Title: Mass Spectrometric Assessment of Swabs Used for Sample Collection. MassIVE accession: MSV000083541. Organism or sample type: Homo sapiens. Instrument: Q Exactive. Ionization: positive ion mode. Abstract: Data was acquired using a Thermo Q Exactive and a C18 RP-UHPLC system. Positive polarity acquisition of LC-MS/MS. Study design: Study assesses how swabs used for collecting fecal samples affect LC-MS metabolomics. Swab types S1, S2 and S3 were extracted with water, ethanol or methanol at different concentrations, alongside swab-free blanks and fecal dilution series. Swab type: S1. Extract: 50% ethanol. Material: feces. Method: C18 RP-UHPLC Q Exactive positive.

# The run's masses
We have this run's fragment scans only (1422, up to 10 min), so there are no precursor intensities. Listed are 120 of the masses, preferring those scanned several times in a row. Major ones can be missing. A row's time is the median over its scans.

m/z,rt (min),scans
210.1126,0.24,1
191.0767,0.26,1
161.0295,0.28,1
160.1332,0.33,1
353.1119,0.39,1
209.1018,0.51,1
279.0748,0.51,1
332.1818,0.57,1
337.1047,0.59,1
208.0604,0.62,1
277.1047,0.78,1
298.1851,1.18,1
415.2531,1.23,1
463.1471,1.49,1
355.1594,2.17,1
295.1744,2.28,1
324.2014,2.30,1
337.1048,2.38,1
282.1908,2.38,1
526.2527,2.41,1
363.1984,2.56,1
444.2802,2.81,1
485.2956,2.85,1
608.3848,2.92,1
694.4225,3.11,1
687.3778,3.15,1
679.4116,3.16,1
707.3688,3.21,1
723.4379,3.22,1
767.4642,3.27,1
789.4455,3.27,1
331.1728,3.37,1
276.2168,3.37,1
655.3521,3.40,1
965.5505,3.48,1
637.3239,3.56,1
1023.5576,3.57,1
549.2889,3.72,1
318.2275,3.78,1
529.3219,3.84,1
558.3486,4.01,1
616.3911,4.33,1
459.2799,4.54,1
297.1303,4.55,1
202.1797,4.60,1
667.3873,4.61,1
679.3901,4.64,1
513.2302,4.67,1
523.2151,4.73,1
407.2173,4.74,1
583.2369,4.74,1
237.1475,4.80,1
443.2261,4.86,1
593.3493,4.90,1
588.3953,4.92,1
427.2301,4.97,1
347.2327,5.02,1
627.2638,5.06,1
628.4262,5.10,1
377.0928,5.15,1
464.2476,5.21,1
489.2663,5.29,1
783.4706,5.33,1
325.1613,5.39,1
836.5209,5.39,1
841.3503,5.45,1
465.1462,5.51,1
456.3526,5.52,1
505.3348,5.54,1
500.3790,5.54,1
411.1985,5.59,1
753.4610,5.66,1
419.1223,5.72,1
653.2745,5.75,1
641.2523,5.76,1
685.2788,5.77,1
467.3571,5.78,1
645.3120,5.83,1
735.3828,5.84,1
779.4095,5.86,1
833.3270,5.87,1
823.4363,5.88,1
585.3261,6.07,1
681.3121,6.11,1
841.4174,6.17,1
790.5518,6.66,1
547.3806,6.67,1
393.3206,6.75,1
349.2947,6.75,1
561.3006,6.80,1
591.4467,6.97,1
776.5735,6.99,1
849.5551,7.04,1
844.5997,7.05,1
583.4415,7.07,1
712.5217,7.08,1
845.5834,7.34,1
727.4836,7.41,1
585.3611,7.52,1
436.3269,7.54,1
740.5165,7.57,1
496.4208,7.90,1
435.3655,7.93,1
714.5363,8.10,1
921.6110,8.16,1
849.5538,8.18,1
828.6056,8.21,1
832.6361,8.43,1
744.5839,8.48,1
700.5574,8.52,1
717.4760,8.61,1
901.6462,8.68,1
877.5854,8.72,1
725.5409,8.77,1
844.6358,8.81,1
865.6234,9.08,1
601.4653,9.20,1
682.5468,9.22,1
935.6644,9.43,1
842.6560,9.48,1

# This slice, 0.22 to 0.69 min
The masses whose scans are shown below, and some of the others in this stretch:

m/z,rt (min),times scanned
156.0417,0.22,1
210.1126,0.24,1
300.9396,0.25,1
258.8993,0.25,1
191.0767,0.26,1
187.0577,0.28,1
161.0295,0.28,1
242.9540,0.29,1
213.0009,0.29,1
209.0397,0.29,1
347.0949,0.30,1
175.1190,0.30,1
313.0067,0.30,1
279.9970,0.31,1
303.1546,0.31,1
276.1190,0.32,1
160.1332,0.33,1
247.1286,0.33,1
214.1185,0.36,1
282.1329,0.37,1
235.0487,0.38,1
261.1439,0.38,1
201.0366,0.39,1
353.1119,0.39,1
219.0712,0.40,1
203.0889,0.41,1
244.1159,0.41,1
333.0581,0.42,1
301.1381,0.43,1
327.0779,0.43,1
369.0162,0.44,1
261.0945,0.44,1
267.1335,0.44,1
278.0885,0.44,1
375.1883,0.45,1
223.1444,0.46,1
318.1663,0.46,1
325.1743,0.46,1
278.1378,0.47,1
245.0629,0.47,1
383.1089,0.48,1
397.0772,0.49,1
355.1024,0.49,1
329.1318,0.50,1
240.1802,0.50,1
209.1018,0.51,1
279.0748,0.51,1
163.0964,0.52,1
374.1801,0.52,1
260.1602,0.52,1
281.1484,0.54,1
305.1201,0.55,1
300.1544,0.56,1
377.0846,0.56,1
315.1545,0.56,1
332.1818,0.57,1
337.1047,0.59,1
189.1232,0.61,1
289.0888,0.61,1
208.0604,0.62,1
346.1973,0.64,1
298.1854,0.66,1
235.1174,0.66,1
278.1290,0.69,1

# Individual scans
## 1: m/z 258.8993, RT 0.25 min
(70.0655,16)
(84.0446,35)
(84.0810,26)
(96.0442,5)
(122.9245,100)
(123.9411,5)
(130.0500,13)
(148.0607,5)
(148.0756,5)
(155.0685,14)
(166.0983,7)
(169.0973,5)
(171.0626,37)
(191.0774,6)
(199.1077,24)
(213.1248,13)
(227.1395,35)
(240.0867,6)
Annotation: Formula: undetermined. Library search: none.

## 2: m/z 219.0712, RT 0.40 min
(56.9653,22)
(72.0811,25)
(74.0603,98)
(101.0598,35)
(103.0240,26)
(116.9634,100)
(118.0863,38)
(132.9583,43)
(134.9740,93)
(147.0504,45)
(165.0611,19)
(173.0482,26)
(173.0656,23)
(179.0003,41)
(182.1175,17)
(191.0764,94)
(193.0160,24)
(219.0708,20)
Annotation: Mass differences fit CO to 191.0764, CH2O2 to 173.0656. Formula: undetermined. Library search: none.

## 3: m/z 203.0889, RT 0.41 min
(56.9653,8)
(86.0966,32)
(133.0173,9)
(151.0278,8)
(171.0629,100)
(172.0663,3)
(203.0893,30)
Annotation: Mass differences fit CH4O to 171.0629. Formula: undetermined. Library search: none.

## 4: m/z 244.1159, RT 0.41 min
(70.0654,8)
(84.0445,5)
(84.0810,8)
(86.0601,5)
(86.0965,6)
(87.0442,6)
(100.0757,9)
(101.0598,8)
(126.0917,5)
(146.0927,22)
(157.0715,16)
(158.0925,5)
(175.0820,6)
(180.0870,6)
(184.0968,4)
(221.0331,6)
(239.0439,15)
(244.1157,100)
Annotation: Tentative composition C9H19NNaO5+. This ion alone may not settle the call. Estimated probability 0.65.
Peak formulas, by exact mass:
  70.0654 = C4H8N+ (loss of C5H11NaO5)
  84.0445 = C4H6NO+
  84.0810 = C5H10N+ (loss of C4H9NaO5)
  86.0601 = C4H8NO+ (loss of C5H11NaO4)
  86.0965 = C5H12N+ (loss of C4H7NaO5)
  87.0442 = C4H7O2+ (loss of C5H12NNaO3)
  100.0757 = C5H10NO+ (loss of C4H9NaO4)
  101.0598 = C5H9O2+ (loss of C4H10NNaO3)
  126.0917 = C7H12NO+
  180.0870 = C6H14NO5+ (loss of C3H5Na)
  184.0968 = C9H14NO3+
  244.1157 = precursor

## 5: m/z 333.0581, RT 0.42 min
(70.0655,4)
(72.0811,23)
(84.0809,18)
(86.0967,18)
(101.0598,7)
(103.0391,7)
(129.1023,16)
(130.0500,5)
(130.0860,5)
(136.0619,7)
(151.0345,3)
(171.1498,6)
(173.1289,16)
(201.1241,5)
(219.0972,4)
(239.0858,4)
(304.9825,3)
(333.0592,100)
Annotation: Small ions: 136.0619 C5H6N5+, 130.0500 C5H8NO3+, 129.1023 C6H13N2O+, 103.0391 C4H7O3+, 101.0598 C5H9O2+, 86.0967 C5H12N+, 84.0809 C5H10N+, 72.0811 C4H10N+, 70.0655 C4H8N+. Formula: undetermined. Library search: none.

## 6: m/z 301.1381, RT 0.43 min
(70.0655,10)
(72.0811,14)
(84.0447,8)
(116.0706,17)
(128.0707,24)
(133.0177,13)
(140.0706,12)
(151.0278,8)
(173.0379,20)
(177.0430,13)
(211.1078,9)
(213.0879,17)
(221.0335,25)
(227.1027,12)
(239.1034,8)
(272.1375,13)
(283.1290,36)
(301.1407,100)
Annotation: Mass differences fit H2O to 283.1290. Small ions: 140.0706 C7H10NO2+, 128.0707 C6H10NO2+, 116.0706 C5H10NO2+, 84.0447 C4H6NO+, 72.0811 C4H10N+, 70.0655 C4H8N+. Formula: undetermined. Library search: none.

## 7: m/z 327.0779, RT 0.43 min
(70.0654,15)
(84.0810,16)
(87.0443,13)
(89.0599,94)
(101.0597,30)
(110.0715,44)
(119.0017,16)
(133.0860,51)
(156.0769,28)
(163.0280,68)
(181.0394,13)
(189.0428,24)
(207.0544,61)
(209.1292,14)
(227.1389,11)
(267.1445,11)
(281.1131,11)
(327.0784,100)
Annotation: Small ions: 156.0769 C6H10N3O2+, 110.0715 C5H8N3+, 101.0597 C5H9O2+, 89.0599 C4H9O2+, 87.0443 C4H7O2+, 84.0810 C5H10N+, 70.0654 C4H8N+. Formula: undetermined. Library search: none.

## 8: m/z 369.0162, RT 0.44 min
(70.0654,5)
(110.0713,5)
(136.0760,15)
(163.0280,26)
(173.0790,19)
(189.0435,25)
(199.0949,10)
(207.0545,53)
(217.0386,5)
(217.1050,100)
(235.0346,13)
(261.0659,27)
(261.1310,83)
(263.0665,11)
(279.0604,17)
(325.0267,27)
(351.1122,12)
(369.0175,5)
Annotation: Mass differences fit CO2 to 325.0267. Small ions: 136.0760 C8H10NO+, 110.0713 C5H8N3+, 70.0654 C4H8N+. Formula: undetermined. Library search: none.

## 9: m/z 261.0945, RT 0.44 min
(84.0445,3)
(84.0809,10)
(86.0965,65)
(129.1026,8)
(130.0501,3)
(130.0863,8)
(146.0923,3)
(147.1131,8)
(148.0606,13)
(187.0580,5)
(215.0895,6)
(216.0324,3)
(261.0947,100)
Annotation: Small ions: 130.0863 C6H12NO2+, 130.0501 C5H8NO3+, 129.1026 C6H13N2O+, 86.0965 C5H12N+, 84.0809 C5H10N+, 84.0445 C4H6NO+. Formula: undetermined. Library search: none.

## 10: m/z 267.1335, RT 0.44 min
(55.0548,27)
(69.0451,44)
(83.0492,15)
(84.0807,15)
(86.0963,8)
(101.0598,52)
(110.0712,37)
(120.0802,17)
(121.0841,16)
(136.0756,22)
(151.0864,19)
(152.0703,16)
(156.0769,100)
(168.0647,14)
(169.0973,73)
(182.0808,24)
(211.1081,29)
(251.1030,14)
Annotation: Tentative composition C13H19N2O4+. The call may need more than this one scan. Estimated probability 0.68.
Possible structures for C13H18N2O4 [M+H]+ (probability):
  0.12 CC(=O)NC(CCCCn1cccc1C=O)C(=O)O (in silico)
  0.88 something else
Peak formulas, by exact mass:
  55.0548 = C4H7+
  69.0451 = C3H5N2+ (loss of C10H14O4)
  83.0492 = C5H7O+ (loss of C8H12N2O3)
  84.0807 = C5H10N+ (loss of C8H9NO4)
  86.0963 = C5H12N+ (loss of C8H7NO4)
  101.0598 = C5H9O2+ (loss of C8H10N2O2)
  120.0802 = C8H10N+ (loss of C5H9NO4)
  136.0756 = C8H10NO+ (loss of C5H9NO3)
  151.0864 = C8H11N2O+ (loss of C5H8O3)
  152.0703 = C8H10NO2+ (loss of C5H9NO2)
  168.0647 = C8H10NO3+ (loss of C5H9NO)
  169.0973 = C8H13N2O2+ (loss of C5H6O2)
  182.0808 = C9H12NO3+ (loss of C4H7NO)
  211.1081 = C10H15N2O3+ (loss of C3H4O)
  251.1030 = C12H15N2O4+ (loss of CH4)

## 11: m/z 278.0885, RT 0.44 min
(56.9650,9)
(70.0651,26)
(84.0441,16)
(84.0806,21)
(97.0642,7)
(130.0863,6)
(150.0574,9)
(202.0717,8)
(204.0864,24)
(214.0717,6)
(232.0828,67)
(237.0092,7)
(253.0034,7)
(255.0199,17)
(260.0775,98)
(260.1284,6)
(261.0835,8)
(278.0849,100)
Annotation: Mass differences fit H2O to 260.0775, CH2O2 to 232.0828. Small ions: 130.0863 C6H12NO2+, 84.0806 C5H10N+, 84.0441 C4H6NO+, 70.0651 C4H8N+. Formula: undetermined. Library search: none.

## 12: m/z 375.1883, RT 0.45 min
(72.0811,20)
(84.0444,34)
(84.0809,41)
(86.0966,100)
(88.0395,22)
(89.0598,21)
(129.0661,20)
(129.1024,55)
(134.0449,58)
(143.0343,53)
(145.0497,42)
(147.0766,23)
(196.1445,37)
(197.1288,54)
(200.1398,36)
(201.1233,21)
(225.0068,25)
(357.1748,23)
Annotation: Likely formula C15H26N4O7 ([M+H]+, ion C15H27N4O7+). A better scan would help confirm this. Estimated probability 0.77.
Peak formulas, by exact mass:
  72.0811 = C4H10N+
  84.0444 = C4H6NO+
  84.0809 = C5H10N+
  86.0966 = C5H12N+
  88.0395 = C3H6NO2+
  89.0598 = C4H9O2+
  129.0661 = C5H9N2O2+
  129.1024 = C6H13N2O+
  134.0449 = C4H8NO4+
  143.0343 = C6H7O4+
  145.0497 = C6H9O4+
  147.0766 = C5H11N2O3+
  196.1445 = C10H18N3O+ (loss of C5H9NO6)
  197.1288 = C10H17N2O2+ (loss of C5H10N2O5)
  200.1398 = C9H18N3O2+ (loss of C6H9NO5)
  201.1233 = C9H17N2O3+ (loss of C6H10N2O4)

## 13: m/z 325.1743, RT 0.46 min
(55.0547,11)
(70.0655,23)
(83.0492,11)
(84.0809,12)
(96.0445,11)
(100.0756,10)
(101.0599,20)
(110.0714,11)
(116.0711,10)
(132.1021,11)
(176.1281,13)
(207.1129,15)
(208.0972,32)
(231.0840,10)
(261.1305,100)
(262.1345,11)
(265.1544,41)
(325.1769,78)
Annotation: Mass differences fit C2H4O2 to 265.1544. Small ions: 132.1021 C6H14NO2+, 116.0711 C5H10NO2+, 110.0714 C5H8N3+, 101.0599 C5H9O2+, 100.0756 C5H10NO+, 96.0445 C5H6NO+, 84.0809 C5H10N+, 83.0492 C5H7O+, 70.0655 C4H8N+, 55.0547 C4H7+. Formula: undetermined. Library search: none.

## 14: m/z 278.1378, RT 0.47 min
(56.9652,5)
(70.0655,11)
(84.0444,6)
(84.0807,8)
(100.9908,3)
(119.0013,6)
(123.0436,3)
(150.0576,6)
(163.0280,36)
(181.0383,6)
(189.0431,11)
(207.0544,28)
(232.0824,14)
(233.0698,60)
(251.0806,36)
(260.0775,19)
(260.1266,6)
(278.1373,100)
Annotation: Mass differences fit H2O to 260.1266. Small ions: 84.0807 C5H10N+, 84.0444 C4H6NO+, 70.0655 C4H8N+. Formula: undetermined. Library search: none.

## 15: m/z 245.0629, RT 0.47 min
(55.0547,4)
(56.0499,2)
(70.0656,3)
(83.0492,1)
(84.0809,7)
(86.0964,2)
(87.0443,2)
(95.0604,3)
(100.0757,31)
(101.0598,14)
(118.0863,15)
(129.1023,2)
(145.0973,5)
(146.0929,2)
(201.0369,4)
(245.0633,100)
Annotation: Small ions: 101.0598 C5H9O2+, 95.0604 C5H7N2+, 87.0443 C4H7O2+, 55.0547 C4H7+. Formula: undetermined. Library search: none.

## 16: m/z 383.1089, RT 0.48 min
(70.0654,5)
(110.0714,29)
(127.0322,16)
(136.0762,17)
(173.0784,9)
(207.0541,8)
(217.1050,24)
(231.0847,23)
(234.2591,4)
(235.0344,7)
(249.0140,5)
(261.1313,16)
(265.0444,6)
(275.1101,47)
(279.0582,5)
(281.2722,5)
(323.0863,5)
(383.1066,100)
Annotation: Small ions: 136.0762 C8H10NO+, 110.0714 C5H8N3+, 70.0654 C4H8N+. Formula: undetermined. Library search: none.

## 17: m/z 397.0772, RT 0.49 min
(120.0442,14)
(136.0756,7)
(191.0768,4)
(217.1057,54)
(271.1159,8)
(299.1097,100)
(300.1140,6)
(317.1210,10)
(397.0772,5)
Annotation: Tentative composition C12H22NaO11S+. Estimated probability 0.50.
Possible structures for C12H22O11S [M+Na]+ (probability):
  0.10 O=C(O)CC(C(=O)OCCOCCOCCOCCO)S(=O)(=O)O (in silico)
  0.90 something else
Peak formulas, by exact mass:
  217.1057 = C8H18NaO5+ (loss of C4H4O6S)
  271.1159 = C11H20NaO6+ (loss of CH2O5S)
  299.1097 = C12H20NaO7+ (loss of H2O4S)
  317.1210 = C12H22NaO8+ (loss of SO3)
  397.0772 = precursor

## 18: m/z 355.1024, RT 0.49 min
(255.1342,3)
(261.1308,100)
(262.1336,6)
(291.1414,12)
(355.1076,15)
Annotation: Likely formula C11H24O9S ([M+Na]+, ion C11H24NaO9S+). Estimated probability 0.82.
Possible structures for C11H24O9S [M+Na]+ (probability):
  0.14 O=S(O)OCOCCOCCOCCOCCOCCO (in silico)
  0.86 something else
Peak formulas, by exact mass:
  261.1308 = C10H22NaO6+ (loss of CH2O3S)
  291.1414 = C11H24NaO7+ (loss of O2S)
  355.1076 = precursor

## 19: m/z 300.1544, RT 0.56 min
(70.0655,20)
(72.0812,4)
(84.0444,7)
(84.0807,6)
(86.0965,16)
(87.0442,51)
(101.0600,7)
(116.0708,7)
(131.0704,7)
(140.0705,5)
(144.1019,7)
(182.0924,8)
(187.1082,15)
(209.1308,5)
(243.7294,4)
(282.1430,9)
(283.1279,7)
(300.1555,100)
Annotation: Tentative composition C13H22N3O5+. The call may need more than this one scan. Estimated probability 0.58.
Peak formulas, by exact mass:
  70.0655 = C4H8N+
  72.0812 = C4H10N+
  84.0444 = C4H6NO+
  84.0807 = C5H10N+
  86.0965 = C5H12N+
  87.0442 = C4H7O2+
  101.0600 = C5H9O2+ (loss of C8H13N3O3)
  116.0708 = C5H10NO2+ (loss of C8H12N2O3)
  131.0704 = C6H11O3+ (loss of C7H11N3O2)
  140.0705 = C7H10NO2+ (loss of C6H12N2O3)
  144.1019 = C7H14NO2+ (loss of C6H8N2O3)
  182.0924 = C8H12N3O2+ (loss of C5H10O3)
  187.1082 = C8H15N2O3+ (loss of C5H7NO2)
  300.1555 = precursor

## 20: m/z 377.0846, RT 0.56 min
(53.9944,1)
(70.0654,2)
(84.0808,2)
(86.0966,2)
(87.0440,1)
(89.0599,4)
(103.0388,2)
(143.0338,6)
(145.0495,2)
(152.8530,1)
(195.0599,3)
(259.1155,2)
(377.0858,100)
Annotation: Appears at about the same time as scan 18, and the two masses fit one molecule, C11H24O9S, as [M+Na]+ there and [M+2Na-H]+ here. Without that clue: Small ions: 103.0388 C4H7O3+, 89.0599 C4H9O2+, 87.0440 C4H7O2+, 86.0966 C5H12N+, 84.0808 C5H10N+, 70.0654 C4H8N+. Formula: undetermined. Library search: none.

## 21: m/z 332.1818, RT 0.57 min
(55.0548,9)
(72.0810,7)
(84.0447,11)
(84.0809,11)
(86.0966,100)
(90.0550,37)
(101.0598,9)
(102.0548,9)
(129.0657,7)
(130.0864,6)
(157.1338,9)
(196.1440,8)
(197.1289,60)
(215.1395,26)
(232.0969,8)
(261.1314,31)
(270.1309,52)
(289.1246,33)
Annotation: Tentative composition C14H26N3O6+. Estimated probability 0.60.
Possible structures for C14H25N3O6 [M+H]+ (probability):
  0.20 Ile-Glu-Ala, CCC(C)C(N)C(=O)NC(CCC(=O)O)C(=O)NC(C)C(=O)O
  0.03 Glu-Ile-Ala, CCC(C)C(NC(=O)C(N)CCC(=O)O)C(=O)NC(C)C(=O)O
  0.77 something else
Peak formulas, by exact mass:
  55.0548 = C4H7+
  72.0810 = C4H10N+
  84.0447 = C4H6NO+
  84.0809 = C5H10N+
  86.0966 = C5H12N+
  90.0550 = C3H8NO2+
  101.0598 = C5H9O2+
  102.0548 = C4H8NO2+
  129.0657 = C5H9N2O2+
  130.0864 = C6H12NO2+
  157.1338 = C8H17N2O+ (loss of C6H9NO5)
  196.1440 = C10H18N3O+ (loss of C4H8O5)
  197.1289 = C10H17N2O2+ (loss of C4H9NO4)
  215.1395 = C10H19N2O3+ (loss of C4H7NO3)
  232.0969 = C13H14NO3+

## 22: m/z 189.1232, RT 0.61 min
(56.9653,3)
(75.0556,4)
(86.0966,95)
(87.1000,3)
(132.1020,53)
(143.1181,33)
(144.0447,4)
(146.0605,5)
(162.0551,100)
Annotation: Composition C8H17N2O3+; not identified further. Estimated probability 1.00. Class: Carboxylic acids and derivatives.
Peak formulas, by exact mass:
  75.0556 = C2H7N2O+ (loss of C6H10O2)
  86.0966 = C5H12N+ (loss of C3H5NO3)
  132.1020 = C6H14NO2+ (loss of C2H3NO)
  143.1181 = C7H15N2O+ (loss of CH2O2)

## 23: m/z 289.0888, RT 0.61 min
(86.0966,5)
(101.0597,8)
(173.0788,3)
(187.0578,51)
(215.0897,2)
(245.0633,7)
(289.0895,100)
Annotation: Tentative composition C10H18NaO8+. A better scan would help confirm this. Estimated probability 0.76.
Peak formulas, by exact mass:
  101.0597 = C5H9O2+ (loss of C5H9NaO6)
  173.0788 = C6H14NaO4+ (loss of C4H4O4)
  187.0578 = C6H12NaO5+ (loss of C4H6O3)
  245.0633 = C8H14NaO7+ (loss of C2H4O)
  289.0895 = precursor

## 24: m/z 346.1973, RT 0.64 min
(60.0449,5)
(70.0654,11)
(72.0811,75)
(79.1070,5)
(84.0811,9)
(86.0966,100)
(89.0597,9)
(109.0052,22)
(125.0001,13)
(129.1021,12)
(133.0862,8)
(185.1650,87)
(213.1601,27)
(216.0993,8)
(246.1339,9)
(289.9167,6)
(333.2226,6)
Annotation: Tentatively Leu-Asp-Val, CC(C)CC(N)C(=O)NC(CC(=O)O)C(=O)NC(C(=O)O)C(C)C or a related isomer (C15H27N3O6, [M+H]+). Estimated probability 0.51. Class: Polypeptides.
Peak formulas, by exact mass:
  60.0449 = C2H6NO+
  70.0654 = C4H8N+
  72.0811 = C4H10N+
  84.0811 = C5H10N+
  86.0966 = C5H12N+
  89.0597 = C4H9O2+
  129.1021 = C6H13N2O+
  185.1650 = C10H21N2O+ (loss of C5H7NO5)
  213.1601 = C11H21N2O2+ (loss of C4H7NO4)
  246.1339 = C11H20NO5+ (loss of C4H8N2O)

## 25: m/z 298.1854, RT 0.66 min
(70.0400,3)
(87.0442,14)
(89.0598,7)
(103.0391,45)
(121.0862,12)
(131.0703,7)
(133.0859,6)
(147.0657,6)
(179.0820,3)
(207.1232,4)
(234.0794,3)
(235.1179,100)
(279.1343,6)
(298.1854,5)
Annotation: Likely formula C12H24O7 ([M+NH4]+, ion C12H28NO7+). Estimated probability 0.88.
Peak formulas, by exact mass:
  87.0442 = C4H7O2+
  89.0598 = C4H9O2+
  103.0391 = C4H7O3+
  121.0862 = C5H13O3+ (loss of C7H15NO4)
  131.0703 = C6H11O3+
  147.0657 = C6H11O4+
  207.1232 = C9H19O5+ (loss of C3H9NO2)
  235.1179 = C10H19O6+
  298.1854 = precursor

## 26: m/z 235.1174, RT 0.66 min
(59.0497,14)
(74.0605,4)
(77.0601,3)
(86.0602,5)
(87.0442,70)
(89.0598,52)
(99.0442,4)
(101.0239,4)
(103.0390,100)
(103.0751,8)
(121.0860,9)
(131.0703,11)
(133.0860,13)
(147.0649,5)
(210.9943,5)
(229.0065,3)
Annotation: Likely formula C10H18O6 ([M+H]+, ion C10H19O6+). Estimated probability 0.71.
Possible structures (probability):
  0.12 O=C1COCCOCCOCCOCCO1 as [M+H]+ (in silico)
  0.05 O=C(CO)OCCOCCOCCOCCO as [M+H-H2O]+
  0.83 something else
Peak formulas, by exact mass:
  59.0497 = C3H7O+ (loss of C7H12O5)
  87.0442 = C4H7O2+ (loss of C6H12O4)
  89.0598 = C4H9O2+ (loss of C6H10O4)
  99.0442 = C5H7O2+ (loss of C5H12O4)
  101.0239 = C4H5O3+ (loss of C6H14O3)
  103.0390 = C4H7O3+ (loss of C6H12O3)
  103.0751 = C5H11O2+ (loss of C5H8O4)
  121.0860 = C5H13O3+ (loss of C5H6O3)
  131.0703 = C6H11O3+ (loss of C4H8O3)
  147.0649 = C6H11O4+ (loss of C4H8O2)

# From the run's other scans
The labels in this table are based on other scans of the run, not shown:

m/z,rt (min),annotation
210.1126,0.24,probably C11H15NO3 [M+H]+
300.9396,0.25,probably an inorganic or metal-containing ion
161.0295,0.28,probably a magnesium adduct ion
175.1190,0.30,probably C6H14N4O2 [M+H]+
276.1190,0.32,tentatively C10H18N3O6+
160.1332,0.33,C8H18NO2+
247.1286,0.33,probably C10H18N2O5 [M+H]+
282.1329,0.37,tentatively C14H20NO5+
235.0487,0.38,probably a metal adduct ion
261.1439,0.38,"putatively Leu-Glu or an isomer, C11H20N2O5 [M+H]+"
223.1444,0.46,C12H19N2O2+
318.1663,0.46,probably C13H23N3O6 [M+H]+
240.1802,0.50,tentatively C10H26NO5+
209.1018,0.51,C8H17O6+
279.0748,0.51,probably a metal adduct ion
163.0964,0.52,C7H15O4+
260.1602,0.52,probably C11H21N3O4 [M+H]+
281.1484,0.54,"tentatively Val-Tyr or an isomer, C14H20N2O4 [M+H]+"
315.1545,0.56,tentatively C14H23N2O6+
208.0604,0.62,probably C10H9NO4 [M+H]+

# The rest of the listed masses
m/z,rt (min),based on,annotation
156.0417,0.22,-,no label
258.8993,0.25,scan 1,no label
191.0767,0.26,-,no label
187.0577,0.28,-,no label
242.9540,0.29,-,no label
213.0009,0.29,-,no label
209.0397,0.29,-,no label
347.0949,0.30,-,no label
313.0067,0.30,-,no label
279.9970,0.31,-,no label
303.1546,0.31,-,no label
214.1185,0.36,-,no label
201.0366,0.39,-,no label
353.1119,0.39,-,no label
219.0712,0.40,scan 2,no label
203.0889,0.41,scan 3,no label
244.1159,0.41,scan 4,tentatively C9H19NNaO5+
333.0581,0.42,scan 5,no label
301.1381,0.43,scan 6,no label
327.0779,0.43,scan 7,no label
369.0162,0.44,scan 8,no label
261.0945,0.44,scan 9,no label
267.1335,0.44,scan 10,tentatively C13H19N2O4+
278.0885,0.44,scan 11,no label
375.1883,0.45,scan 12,probably C15H26N4O7 [M+H]+
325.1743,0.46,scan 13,no label
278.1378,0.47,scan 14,no label
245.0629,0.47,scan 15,no label
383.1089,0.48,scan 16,no label
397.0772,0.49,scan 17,tentatively C12H22NaO11S+
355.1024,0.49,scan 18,probably C11H24O9S [M+Na]+
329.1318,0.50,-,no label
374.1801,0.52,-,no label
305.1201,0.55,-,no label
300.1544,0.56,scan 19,tentatively C13H22N3O5+
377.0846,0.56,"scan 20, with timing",probably [M+2Na-H]+ of the molecule that gives 355.1024 (C11H24O9S)
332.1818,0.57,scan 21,tentatively C14H26N3O6+
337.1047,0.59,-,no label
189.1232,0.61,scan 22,C8H17N2O3+
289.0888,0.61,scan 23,tentatively C10H18NaO8+
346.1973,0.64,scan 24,"tentatively Leu-Asp-Val or an isomer, C15H27N3O6 [M+H]+"
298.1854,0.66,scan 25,probably C12H24O7 [M+NH4]+
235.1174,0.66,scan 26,probably C10H18O6 [M+H]+
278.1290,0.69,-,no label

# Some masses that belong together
- At 0.49 min, 2 masses probably come from one molecule, C11H24O9S: 355.1024 [M+Na]+ and 377.0846 [M+2Na-H]+.